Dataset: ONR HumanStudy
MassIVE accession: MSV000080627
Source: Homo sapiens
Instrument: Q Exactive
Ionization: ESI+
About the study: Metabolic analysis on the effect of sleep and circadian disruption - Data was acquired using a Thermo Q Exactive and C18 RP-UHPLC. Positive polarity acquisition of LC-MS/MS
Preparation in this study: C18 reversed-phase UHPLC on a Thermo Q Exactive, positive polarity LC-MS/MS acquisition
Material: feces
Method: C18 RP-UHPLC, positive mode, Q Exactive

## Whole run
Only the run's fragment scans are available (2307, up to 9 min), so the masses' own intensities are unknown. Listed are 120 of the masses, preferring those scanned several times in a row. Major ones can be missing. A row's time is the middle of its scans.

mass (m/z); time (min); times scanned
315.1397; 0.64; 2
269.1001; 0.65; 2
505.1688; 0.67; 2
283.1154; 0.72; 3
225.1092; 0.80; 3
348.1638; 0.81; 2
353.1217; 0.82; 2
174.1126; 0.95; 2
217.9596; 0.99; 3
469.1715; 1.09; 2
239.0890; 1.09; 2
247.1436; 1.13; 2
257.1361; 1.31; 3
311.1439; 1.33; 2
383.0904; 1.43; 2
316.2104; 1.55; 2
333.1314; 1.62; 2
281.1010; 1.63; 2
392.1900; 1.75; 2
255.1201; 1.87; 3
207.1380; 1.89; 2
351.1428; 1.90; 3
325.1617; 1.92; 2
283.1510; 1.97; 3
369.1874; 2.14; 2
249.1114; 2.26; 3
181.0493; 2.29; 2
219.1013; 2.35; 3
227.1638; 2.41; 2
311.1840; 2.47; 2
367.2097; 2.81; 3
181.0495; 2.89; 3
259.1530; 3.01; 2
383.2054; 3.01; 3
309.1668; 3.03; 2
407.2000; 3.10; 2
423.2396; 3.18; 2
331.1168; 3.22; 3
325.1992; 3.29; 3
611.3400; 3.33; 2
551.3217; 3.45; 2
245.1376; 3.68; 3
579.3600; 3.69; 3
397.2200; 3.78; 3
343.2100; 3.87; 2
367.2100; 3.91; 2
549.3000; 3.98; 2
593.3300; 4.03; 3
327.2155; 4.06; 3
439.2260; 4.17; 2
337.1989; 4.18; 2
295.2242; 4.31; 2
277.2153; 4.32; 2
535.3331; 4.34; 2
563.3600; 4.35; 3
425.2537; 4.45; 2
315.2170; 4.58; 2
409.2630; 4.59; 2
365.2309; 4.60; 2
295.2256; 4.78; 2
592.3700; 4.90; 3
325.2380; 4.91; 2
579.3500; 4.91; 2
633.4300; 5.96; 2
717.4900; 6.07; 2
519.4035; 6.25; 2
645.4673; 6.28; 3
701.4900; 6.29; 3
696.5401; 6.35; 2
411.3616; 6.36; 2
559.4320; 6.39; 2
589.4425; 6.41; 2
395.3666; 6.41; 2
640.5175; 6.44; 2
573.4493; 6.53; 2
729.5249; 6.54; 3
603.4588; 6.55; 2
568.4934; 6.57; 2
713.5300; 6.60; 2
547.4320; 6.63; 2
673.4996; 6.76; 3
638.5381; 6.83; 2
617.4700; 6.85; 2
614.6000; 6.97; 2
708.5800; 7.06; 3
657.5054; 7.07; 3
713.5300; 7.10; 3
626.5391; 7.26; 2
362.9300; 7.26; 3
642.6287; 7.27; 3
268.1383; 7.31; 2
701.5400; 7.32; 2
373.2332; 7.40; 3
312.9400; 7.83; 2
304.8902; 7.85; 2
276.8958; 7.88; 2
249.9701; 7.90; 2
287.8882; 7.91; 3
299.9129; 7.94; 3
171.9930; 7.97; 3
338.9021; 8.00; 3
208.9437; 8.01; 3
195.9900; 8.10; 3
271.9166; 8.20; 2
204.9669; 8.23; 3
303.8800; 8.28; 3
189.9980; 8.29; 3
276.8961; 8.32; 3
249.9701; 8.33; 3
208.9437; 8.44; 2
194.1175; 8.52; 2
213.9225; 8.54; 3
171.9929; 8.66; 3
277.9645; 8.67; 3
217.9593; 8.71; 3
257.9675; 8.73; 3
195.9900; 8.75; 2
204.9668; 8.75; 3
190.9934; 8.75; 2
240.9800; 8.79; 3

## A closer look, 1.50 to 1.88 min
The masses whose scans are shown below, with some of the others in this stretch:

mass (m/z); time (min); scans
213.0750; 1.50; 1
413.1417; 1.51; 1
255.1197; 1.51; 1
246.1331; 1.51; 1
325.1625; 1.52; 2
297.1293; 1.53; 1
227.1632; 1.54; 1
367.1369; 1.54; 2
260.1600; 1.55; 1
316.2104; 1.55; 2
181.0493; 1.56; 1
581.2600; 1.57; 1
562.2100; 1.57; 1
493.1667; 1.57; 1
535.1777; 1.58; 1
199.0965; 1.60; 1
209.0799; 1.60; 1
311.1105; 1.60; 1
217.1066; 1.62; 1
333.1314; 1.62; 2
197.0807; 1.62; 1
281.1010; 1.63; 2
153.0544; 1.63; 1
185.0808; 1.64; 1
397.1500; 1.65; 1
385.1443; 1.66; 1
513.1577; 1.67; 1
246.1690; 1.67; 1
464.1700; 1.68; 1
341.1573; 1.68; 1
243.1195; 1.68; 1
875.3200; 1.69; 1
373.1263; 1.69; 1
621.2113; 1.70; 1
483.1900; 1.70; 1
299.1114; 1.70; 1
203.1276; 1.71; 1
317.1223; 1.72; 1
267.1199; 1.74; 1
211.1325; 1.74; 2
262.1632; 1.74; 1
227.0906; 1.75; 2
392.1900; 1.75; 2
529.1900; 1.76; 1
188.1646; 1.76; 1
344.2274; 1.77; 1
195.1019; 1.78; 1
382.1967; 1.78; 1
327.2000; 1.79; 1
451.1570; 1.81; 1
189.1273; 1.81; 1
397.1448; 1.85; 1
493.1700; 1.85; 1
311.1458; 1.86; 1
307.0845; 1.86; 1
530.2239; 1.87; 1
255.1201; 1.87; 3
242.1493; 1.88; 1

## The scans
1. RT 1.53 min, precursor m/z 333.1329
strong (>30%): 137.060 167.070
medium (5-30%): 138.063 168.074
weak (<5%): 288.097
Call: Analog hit: Epiafzelechin Trimethyl Ether | COc1ccc(C2Oc3cc(OC)cc(OC)c3CC2O)cc1 | [M+H]+ | delta +15.9949 | +O. Ion C18H21O6+, neutral C18H20O6. The formula is firmer than the structure.
Peaks: 137.060 = C8H9O2+ | 167.070 = C9H11O3+

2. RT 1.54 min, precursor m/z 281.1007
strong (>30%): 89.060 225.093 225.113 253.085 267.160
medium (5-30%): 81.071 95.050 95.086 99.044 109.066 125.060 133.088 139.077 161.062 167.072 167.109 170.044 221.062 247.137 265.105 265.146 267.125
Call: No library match. No confident formula. Low-mass fragments fit 95.086 C7H11+, 95.050 C6H7O+, 89.060 C4H9O2+, 81.071 C6H9+.

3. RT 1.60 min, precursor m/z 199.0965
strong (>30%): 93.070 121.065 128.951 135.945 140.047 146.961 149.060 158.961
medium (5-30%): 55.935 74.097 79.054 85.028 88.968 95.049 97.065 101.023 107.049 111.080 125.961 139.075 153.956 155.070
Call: Ion C10H15O4+, likely [M+H]+ of C10H14O4; structure open. Confidence 0.74.
Peaks: 79.054 = C6H7+ | 85.028 = C4H5O2+ | 93.070 = C7H9+ | 95.049 = C6H7O+ | 97.065 = C6H9O+ | 101.023 = C4H5O3+ (loss of C6H10O) | 107.049 = C7H7O+ (loss of C3H8O3) | 111.080 = C7H11O+ (loss of C3H4O3) | 121.065 = C8H9O+ (loss of C2H6O3) | 139.075 = C8H11O2+ (loss of C2H4O2) | 149.060 = C9H9O2+ | 155.070 = C8H11O3+ (loss of C2H4O)

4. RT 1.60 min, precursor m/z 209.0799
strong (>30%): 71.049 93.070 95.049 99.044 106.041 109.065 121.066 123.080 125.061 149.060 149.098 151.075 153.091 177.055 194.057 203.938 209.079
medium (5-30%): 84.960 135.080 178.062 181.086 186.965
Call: The ion is C11H13O4+. Confidence 1.00.
Peaks: 71.049 = C4H7O+ | 93.070 = C7H9+ | 95.049 = C6H7O+ | 99.044 = C5H7O2+ | 109.065 = C7H9O+ | 135.080 = C9H11O+ (loss of C2H2O3) | 149.060 = C9H9O2+ (loss of C2H4O2) | 151.075 = C9H11O2+ (loss of C2H2O2) | 153.091 = C9H13O2+ (loss of C2O2) | 177.055 = C10H9O3+ (loss of CH4O) | 181.086 = C10H13O3+ (loss of CO) | 209.079 = C11H13O4+ precursor

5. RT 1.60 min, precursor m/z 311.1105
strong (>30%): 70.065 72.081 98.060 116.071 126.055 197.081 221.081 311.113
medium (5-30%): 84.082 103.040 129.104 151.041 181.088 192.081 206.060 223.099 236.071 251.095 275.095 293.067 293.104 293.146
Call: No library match. No confident formula. Low-mass fragments fit 116.071 C5H10NO2+, 84.082 C5H10N+, 72.081 C4H10N+, 70.065 C4H8N+.

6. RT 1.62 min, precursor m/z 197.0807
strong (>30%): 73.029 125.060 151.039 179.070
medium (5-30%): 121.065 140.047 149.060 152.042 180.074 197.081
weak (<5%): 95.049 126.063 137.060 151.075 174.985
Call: The ion is C10H13O4+. Confidence 1.00. Likely class: Organooxygen compounds.
Peaks: 73.029 = C3H5O2+ | 121.065 = C8H9O+ (loss of C2H4O3) | 125.060 = C7H9O2+ (loss of C3H4O2) | 149.060 = C9H9O2+ (loss of CH4O2) | 151.039 = C8H7O3+ (loss of C2H6O) | 151.075 = C9H11O2+ (loss of CH2O2) | 179.070 = C10H11O3+ (loss of H2O) | 197.081 = C10H13O4+ precursor

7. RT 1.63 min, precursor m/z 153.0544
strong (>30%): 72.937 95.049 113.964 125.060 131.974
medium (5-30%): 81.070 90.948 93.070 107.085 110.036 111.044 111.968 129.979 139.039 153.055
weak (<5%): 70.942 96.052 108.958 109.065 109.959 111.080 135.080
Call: The ion is C8H9O3+. May be an in-source fragment. Much of the strong signal is not assigned to this ion.

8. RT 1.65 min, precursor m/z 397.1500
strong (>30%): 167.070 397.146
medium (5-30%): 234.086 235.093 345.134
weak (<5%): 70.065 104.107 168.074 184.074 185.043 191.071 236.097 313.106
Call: Tentatively Dihydrosyringin, COc1cc(CCCO)cc(OC)c1OC1OC(CO)C(O)C(O)C1O or a related isomer (C17H26O9, [M+Na]+). Confidence 0.51.
Peaks: 167.070 = C9H11O3+ | 185.043 = C6H10NaO5+ | 235.093 = C11H16NaO4+ | 397.146 = C17H26NaO9+ precursor
Ranked candidates for C17H26O9 [M+Na]+: 41% Dihydrosyringin, COc1cc(CCCO)cc(OC)c1OC1OC(CO)C(O)C(O)C1O | 59% none of these

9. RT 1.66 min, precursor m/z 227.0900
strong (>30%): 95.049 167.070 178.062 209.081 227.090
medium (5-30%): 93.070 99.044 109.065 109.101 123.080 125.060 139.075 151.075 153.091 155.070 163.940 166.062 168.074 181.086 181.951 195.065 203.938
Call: Ion C11H15O5+, likely [M+H]+ of C11H14O5; structure open. Confidence 0.82.
Peaks: 93.070 = C7H9+ | 95.049 = C6H7O+ | 99.044 = C5H7O2+ | 109.065 = C7H9O+ | 109.101 = C8H13+ | 125.060 = C7H9O2+ | 139.075 = C8H11O2+ (loss of C3H4O3) | 151.075 = C9H11O2+ (loss of C2H4O3) | 153.091 = C9H13O2+ (loss of C2H2O3) | 155.070 = C8H11O3+ (loss of C3H4O2) | 167.070 = C9H11O3+ (loss of C2H4O2) | 181.086 = C10H13O3+ (loss of CH2O2) | 195.065 = C10H11O4+ (loss of CH4O) | 209.081 = C11H13O4+ (loss of H2O) | 227.090 = C11H15O5+ precursor

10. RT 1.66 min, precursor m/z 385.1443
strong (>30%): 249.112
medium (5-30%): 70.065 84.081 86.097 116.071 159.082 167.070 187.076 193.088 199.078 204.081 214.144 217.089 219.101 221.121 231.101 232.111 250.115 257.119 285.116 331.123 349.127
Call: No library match. No confident formula. Low-mass fragments fit 116.071 C5H10NO2+, 86.097 C5H12N+, 84.081 C5H10N+, 70.065 C4H8N+.

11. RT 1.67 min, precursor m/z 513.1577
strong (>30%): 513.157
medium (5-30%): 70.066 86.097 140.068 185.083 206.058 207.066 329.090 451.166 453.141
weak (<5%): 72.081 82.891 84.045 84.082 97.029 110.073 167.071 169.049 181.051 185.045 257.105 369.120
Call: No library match. No confident formula. Low-mass fragments fit 86.097 C5H12N+, 84.082 C5H10N+, 84.045 C4H6NO+, 72.081 C4H10N+, 70.066 C4H8N+.

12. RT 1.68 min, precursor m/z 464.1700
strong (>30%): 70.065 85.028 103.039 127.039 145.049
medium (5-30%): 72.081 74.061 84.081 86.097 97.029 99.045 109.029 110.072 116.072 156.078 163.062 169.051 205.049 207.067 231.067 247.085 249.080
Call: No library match. Formula candidates: C26H26NO7+ 0.38. Low-mass fragments fit 116.072 C5H10NO2+, 109.029 C6H5O2+, 103.039 C4H7O3+, 99.045 C5H7O2+, 97.029 C5H5O2+, 86.097 C5H12N+, 85.028 C4H5O2+, 84.081 C5H10N+, 74.061 C3H8NO+, 72.081 C4H10N+, 70.065 C4H8N+.

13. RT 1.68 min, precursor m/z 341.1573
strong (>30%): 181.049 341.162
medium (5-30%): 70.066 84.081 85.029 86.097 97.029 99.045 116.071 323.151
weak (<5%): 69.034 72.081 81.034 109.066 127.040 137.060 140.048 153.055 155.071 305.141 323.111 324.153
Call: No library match. No confident formula. Low-mass fragments fit 116.071 C5H10NO2+, 99.045 C5H7O2+, 97.029 C5H5O2+, 86.097 C5H12N+, 85.029 C4H5O2+, 84.081 C5H10N+, 70.066 C4H8N+.

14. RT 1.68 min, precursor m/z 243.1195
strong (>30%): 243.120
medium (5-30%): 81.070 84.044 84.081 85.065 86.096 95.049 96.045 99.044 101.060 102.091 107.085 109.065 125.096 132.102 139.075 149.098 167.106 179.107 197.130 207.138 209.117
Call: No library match. No confident formula. Low-mass fragments fit 107.085 C8H11+, 86.096 C5H12N+, 84.081 C5H10N+, 81.070 C6H9+.

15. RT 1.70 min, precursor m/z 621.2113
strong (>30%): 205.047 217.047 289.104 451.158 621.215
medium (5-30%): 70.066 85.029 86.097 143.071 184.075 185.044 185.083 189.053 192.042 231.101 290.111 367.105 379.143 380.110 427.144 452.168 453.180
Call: Ion formula probably C28H38NaO14+. Confidence 0.78.
Peaks: 85.029 = C4H5O2+ | 143.071 = C7H11O3+ | 185.044 = C8H9O5+ | 189.053 = C9H10NaO3+ | 205.047 = C9H10NaO4+ | 217.047 = C10H10NaO4+ | 231.101 = C14H15O3+ | 289.104 = C14H18NaO5+ | 379.143 = C12H27O13+ | 621.215 = C28H38NaO14+ precursor

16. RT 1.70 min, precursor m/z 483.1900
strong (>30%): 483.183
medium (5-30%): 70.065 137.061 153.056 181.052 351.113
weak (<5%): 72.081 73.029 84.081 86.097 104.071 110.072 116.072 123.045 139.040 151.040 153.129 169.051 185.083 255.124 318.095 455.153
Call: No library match. No confident formula. Low-mass fragments fit 153.129 C10H17O+, 123.045 C7H7O2+, 116.072 C5H10NO2+, 104.071 C4H10NO2+, 86.097 C5H12N+, 84.081 C5H10N+, 73.029 C3H5O2+, 72.081 C4H10N+, 70.065 C4H8N+.

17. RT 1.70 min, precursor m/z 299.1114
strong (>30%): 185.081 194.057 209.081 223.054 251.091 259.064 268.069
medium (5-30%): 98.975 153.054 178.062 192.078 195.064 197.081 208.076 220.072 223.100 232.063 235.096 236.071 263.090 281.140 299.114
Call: The ion is C14H19O7+. Confidence 0.98.
Peaks: 153.054 = C8H9O3+ | 185.081 = C9H13O4+ | 195.064 = C10H11O4+ | 197.081 = C10H13O4+ | 209.081 = C11H13O4+ (loss of C3H6O3) | 235.096 = C13H15O4+ (loss of CH2O2 + H2O) | 251.091 = C13H15O5+ (loss of CH4O2) | 263.090 = C14H15O5+ (loss of 2 H2O) | 299.114 = C14H19O7+ precursor

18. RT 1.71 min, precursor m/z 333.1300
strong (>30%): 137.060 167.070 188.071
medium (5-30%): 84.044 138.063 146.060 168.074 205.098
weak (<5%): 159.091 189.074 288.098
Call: The ion is C18H21O6+. Confidence 1.00.
Peaks: 137.060 = C8H9O2+ | 167.070 = C9H11O3+

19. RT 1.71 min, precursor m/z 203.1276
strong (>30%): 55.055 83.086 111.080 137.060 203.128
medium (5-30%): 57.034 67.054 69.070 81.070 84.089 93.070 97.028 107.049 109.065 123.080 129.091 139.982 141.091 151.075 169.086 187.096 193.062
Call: The ion is C10H19O4+. Confidence 0.98.
Peaks: 55.055 = C4H7+ | 57.034 = C3H5O+ | 67.054 = C5H7+ | 69.070 = C5H9+ | 81.070 = C6H9+ | 83.086 = C6H11+ | 93.070 = C7H9+ | 97.028 = C5H5O2+ | 107.049 = C7H7O+ | 109.065 = C7H9O+ | 111.080 = C7H11O+ (loss of C3H8O3) | 129.091 = C7H13O2+ (loss of C3H6O2) | 137.060 = C8H9O2+ | 141.091 = C8H13O2+ (loss of C2H6O2) | 151.075 = C9H11O2+ | 169.086 = C9H13O3+ | 187.096 = C9H15O4+ (loss of CH4) | 203.128 = C10H19O4+ precursor

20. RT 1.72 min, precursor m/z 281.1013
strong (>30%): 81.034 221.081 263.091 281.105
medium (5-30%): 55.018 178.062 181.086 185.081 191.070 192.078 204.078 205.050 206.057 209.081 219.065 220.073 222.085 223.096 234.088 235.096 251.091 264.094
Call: The ion is C14H17O6+. Confidence 0.99.
Peaks: 55.018 = C3H3O+ | 81.034 = C5H5O+ | 181.086 = C10H13O3+ | 185.081 = C9H13O4+ (loss of C5H4O2) | 191.070 = C11H11O3+ (loss of C3H6O3) | 205.050 = C11H9O4+ (loss of C3H8O2) | 209.081 = C11H13O4+ (loss of C3H4O2) | 219.065 = C12H11O4+ (loss of C2H6O2) | 221.081 = C12H13O4+ (loss of C2H4O2) | 223.096 = C12H15O4+ (loss of C2H2O2) | 235.096 = C13H15O4+ (loss of CH2O2) | 251.091 = C13H15O5+ (loss of CH2O) | 263.091 = C14H15O5+ (loss of H2O) | 281.105 = C14H17O6+ precursor

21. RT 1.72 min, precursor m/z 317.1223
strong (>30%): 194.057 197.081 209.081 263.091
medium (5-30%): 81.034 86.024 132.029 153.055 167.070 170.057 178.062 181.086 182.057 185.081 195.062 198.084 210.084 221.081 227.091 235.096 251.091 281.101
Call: Ion C14H21O8+, likely [M+H]+ of C14H20O8; structure open. Confidence 0.96.
Peaks: 81.034 = C5H5O+ | 153.055 = C8H9O3+ | 167.070 = C9H11O3+ | 181.086 = C10H13O3+ | 185.081 = C9H13O4+ | 197.081 = C10H13O4+ | 209.081 = C11H13O4+ | 221.081 = C12H13O4+ | 227.091 = C11H15O5+ (loss of C3H6O3) | 235.096 = C13H15O4+ | 251.091 = C13H15O5+ | 263.091 = C14H15O5+ (loss of 3 H2O) | 281.101 = C14H17O6+ (loss of 2 H2O)

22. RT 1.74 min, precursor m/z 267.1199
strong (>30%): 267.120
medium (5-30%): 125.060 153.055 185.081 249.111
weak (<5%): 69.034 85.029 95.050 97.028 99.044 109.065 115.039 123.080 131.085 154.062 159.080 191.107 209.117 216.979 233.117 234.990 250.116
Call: Ion C12H20NaO5+, likely [M+Na]+ of C12H20O5; structure open. Confidence 0.94.
Peaks: 69.034 = C4H5O+ | 85.029 = C4H5O2+ | 95.050 = C6H7O+ | 97.028 = C5H5O2+ | 99.044 = C5H7O2+ | 109.065 = C7H9O+ | 115.039 = C5H7O3+ | 125.060 = C7H9O2+ | 131.085 = C10H11+ | 153.055 = C8H9O3+ | 159.080 = C11H11O+ | 185.081 = C9H13O4+ (loss of C3H7NaO) | 191.107 = C12H15O2+ | 209.117 = C12H17O3+ | 249.111 = C12H18NaO4+ (loss of H2O) | 267.120 = C12H20NaO5+ precursor

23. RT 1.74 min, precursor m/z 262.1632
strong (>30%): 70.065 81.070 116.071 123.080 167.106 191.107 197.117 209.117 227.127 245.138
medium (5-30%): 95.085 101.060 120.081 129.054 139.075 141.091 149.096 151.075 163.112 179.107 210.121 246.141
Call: Appears at about the same time as scan 22, and together they fit one molecule, C12H20O5, as [M+Na]+ there and [M+NH4]+ here. That would make the ion C12H24NO5+.
Peaks: 81.070 = C6H9+ | 95.085 = C7H11+ | 101.060 = C5H9O2+ | 129.054 = C6H9O3+ | 139.075 = C8H11O2+ | 141.091 = C8H13O2+ | 151.075 = C9H11O2+ | 163.112 = C11H15O+ | 167.106 = C10H15O2+ | 179.107 = C11H15O2+ | 191.107 = C12H15O2+ | 197.117 = C11H17O3+ | 209.117 = C12H17O3+ (loss of 2 H2O + NH3) | 227.127 = C12H19O4+ (loss of H2O + NH3) | 245.138 = C12H21O5+ (loss of NH3)

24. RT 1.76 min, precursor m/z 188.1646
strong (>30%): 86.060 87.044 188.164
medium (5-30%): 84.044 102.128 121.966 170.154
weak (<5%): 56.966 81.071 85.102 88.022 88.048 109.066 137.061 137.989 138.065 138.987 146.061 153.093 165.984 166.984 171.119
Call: Ion C10H22NO2+, likely [M+H]+ of C10H21NO2; structure open. Confidence 0.94. Likely class: Carboxylic acids and derivatives.
Peaks: 81.071 = C6H9+ | 84.044 = C4H6NO+ | 85.102 = C6H13+ | 86.060 = C4H8NO+ | 87.044 = C4H7O2+ | 102.128 = C6H16N+ (loss of C4H6O2) | 170.154 = C10H20NO+ (loss of H2O) | 188.164 = C10H22NO2+ precursor
Ranked candidates for C10H21NO2 [M+H]+: 46% 4-(hexylamino)butanoic acid, CCCCCCNCCCC(=O)O | 54% none of these

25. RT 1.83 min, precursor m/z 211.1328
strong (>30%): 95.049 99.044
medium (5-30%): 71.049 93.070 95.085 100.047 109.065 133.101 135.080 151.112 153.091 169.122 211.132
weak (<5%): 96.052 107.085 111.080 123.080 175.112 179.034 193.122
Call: The ion is C12H19O3+. Confidence 1.00.
Peaks: 71.049 = C4H7O+ | 93.070 = C7H9+ | 95.049 = C6H7O+ | 95.085 = C7H11+ | 99.044 = C5H7O2+ | 107.085 = C8H11+ | 109.065 = C7H9O+ | 133.101 = C10H13+ (loss of C2H6O3) | 135.080 = C9H11O+ (loss of C3H8O2) | 151.112 = C10H15O+ (loss of C2H4O2) | 153.091 = C9H13O2+ (loss of C3H6O) | 169.122 = C10H17O2+ (loss of C2H2O) | 175.112 = C12H15O+ (loss of 2 H2O) | 193.122 = C12H17O2+ (loss of H2O) | 211.132 = C12H19O3+ precursor

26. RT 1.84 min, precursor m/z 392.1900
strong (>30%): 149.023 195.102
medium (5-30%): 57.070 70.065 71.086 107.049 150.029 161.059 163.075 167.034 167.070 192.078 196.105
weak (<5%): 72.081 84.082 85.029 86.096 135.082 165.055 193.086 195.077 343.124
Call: Ion C17H30NO9+, likely [M+NH4]+ of C17H26O9; structure open. Confidence 0.97.
Peaks: 57.070 = C4H9+ | 71.086 = C5H11+ | 107.049 = C7H7O+ | 149.023 = C8H5O3+ | 161.059 = C10H9O2+ | 163.075 = C10H11O2+ | 167.034 = C8H7O4+ | 167.070 = C9H11O3+ | 193.086 = C11H13O3+ | 195.102 = C11H15O3+
Ranked candidates for C17H26O9 [M+NH4]+: 26% CCC(O)c1cc(OC)c(OC2OC(CO)C(O)C(O)C2O)c(OC)c1 | 74% none of these

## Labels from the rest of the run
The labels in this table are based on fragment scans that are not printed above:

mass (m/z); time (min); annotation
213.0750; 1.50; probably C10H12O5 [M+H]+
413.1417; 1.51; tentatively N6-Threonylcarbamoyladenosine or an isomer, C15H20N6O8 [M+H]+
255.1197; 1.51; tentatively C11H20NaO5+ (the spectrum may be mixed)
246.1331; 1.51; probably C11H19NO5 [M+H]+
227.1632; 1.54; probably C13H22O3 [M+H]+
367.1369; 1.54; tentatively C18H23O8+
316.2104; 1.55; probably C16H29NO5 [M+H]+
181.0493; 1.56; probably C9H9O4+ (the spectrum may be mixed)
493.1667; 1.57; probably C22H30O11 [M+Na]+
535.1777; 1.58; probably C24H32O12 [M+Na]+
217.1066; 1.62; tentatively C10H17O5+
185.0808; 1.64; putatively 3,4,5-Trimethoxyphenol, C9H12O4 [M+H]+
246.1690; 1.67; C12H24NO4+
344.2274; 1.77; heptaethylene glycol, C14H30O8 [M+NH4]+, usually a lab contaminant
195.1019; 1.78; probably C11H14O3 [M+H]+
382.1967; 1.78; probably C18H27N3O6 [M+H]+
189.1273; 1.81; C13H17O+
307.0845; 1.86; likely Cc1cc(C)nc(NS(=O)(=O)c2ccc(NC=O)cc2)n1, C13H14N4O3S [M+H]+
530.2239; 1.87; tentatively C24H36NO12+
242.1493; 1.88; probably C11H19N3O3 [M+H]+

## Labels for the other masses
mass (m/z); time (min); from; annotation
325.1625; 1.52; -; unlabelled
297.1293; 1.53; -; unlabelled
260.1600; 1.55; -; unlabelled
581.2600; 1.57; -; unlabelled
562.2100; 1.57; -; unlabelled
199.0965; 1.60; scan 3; probably C10H14O4 [M+H]+
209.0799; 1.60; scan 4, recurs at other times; C11H13O4+ (perhaps background, or a peak's tail)
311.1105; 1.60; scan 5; unlabelled
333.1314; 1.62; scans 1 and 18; probably C18H20O6 [M+H]+
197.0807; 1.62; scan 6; C10H13O4+
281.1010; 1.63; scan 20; C14H17O6+
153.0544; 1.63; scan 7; probably C8H9O3+ (the spectrum may be mixed)
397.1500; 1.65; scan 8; tentatively Dihydrosyringin or an isomer, C17H26O9 [M+Na]+
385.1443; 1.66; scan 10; unlabelled
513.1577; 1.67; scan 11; unlabelled
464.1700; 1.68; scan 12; unlabelled
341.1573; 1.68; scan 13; unlabelled
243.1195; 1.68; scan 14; unlabelled
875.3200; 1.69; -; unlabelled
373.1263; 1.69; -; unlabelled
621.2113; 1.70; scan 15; tentatively C28H38NaO14+
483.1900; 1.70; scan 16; unlabelled
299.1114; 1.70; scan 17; C14H19O7+
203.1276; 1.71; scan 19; C10H19O4+
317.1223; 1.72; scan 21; probably C14H20O8 [M+H]+
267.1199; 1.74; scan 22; probably C12H20O5 [M+Na]+
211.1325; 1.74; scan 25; C12H19O3+
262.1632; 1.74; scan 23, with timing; probably [M+NH4]+ of the molecule that gives 267.1199 (C12H20O5)
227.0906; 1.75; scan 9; probably C11H14O5 [M+H]+
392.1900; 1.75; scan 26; probably C17H26O9 [M+NH4]+
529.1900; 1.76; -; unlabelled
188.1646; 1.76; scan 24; probably C10H21NO2 [M+H]+
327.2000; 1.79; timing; probably [M+H]+ of the molecule that gives 344.2274 (heptaethylene glycol), usually a lab contaminant
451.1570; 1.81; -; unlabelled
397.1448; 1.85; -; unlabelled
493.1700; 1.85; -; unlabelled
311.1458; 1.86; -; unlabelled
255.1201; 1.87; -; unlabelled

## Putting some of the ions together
- At 1.74 min, 2 masses probably come from one molecule, C12H20O5: 267.1199 [M+Na]+ and 262.1632 [M+NH4]+.
- At 1.77 min, 2 masses probably come from one molecule, heptaethylene glycol (C14H30O8), usually a lab contaminant: 344.2274 [M+NH4]+ and 327.2000 [M+H]+.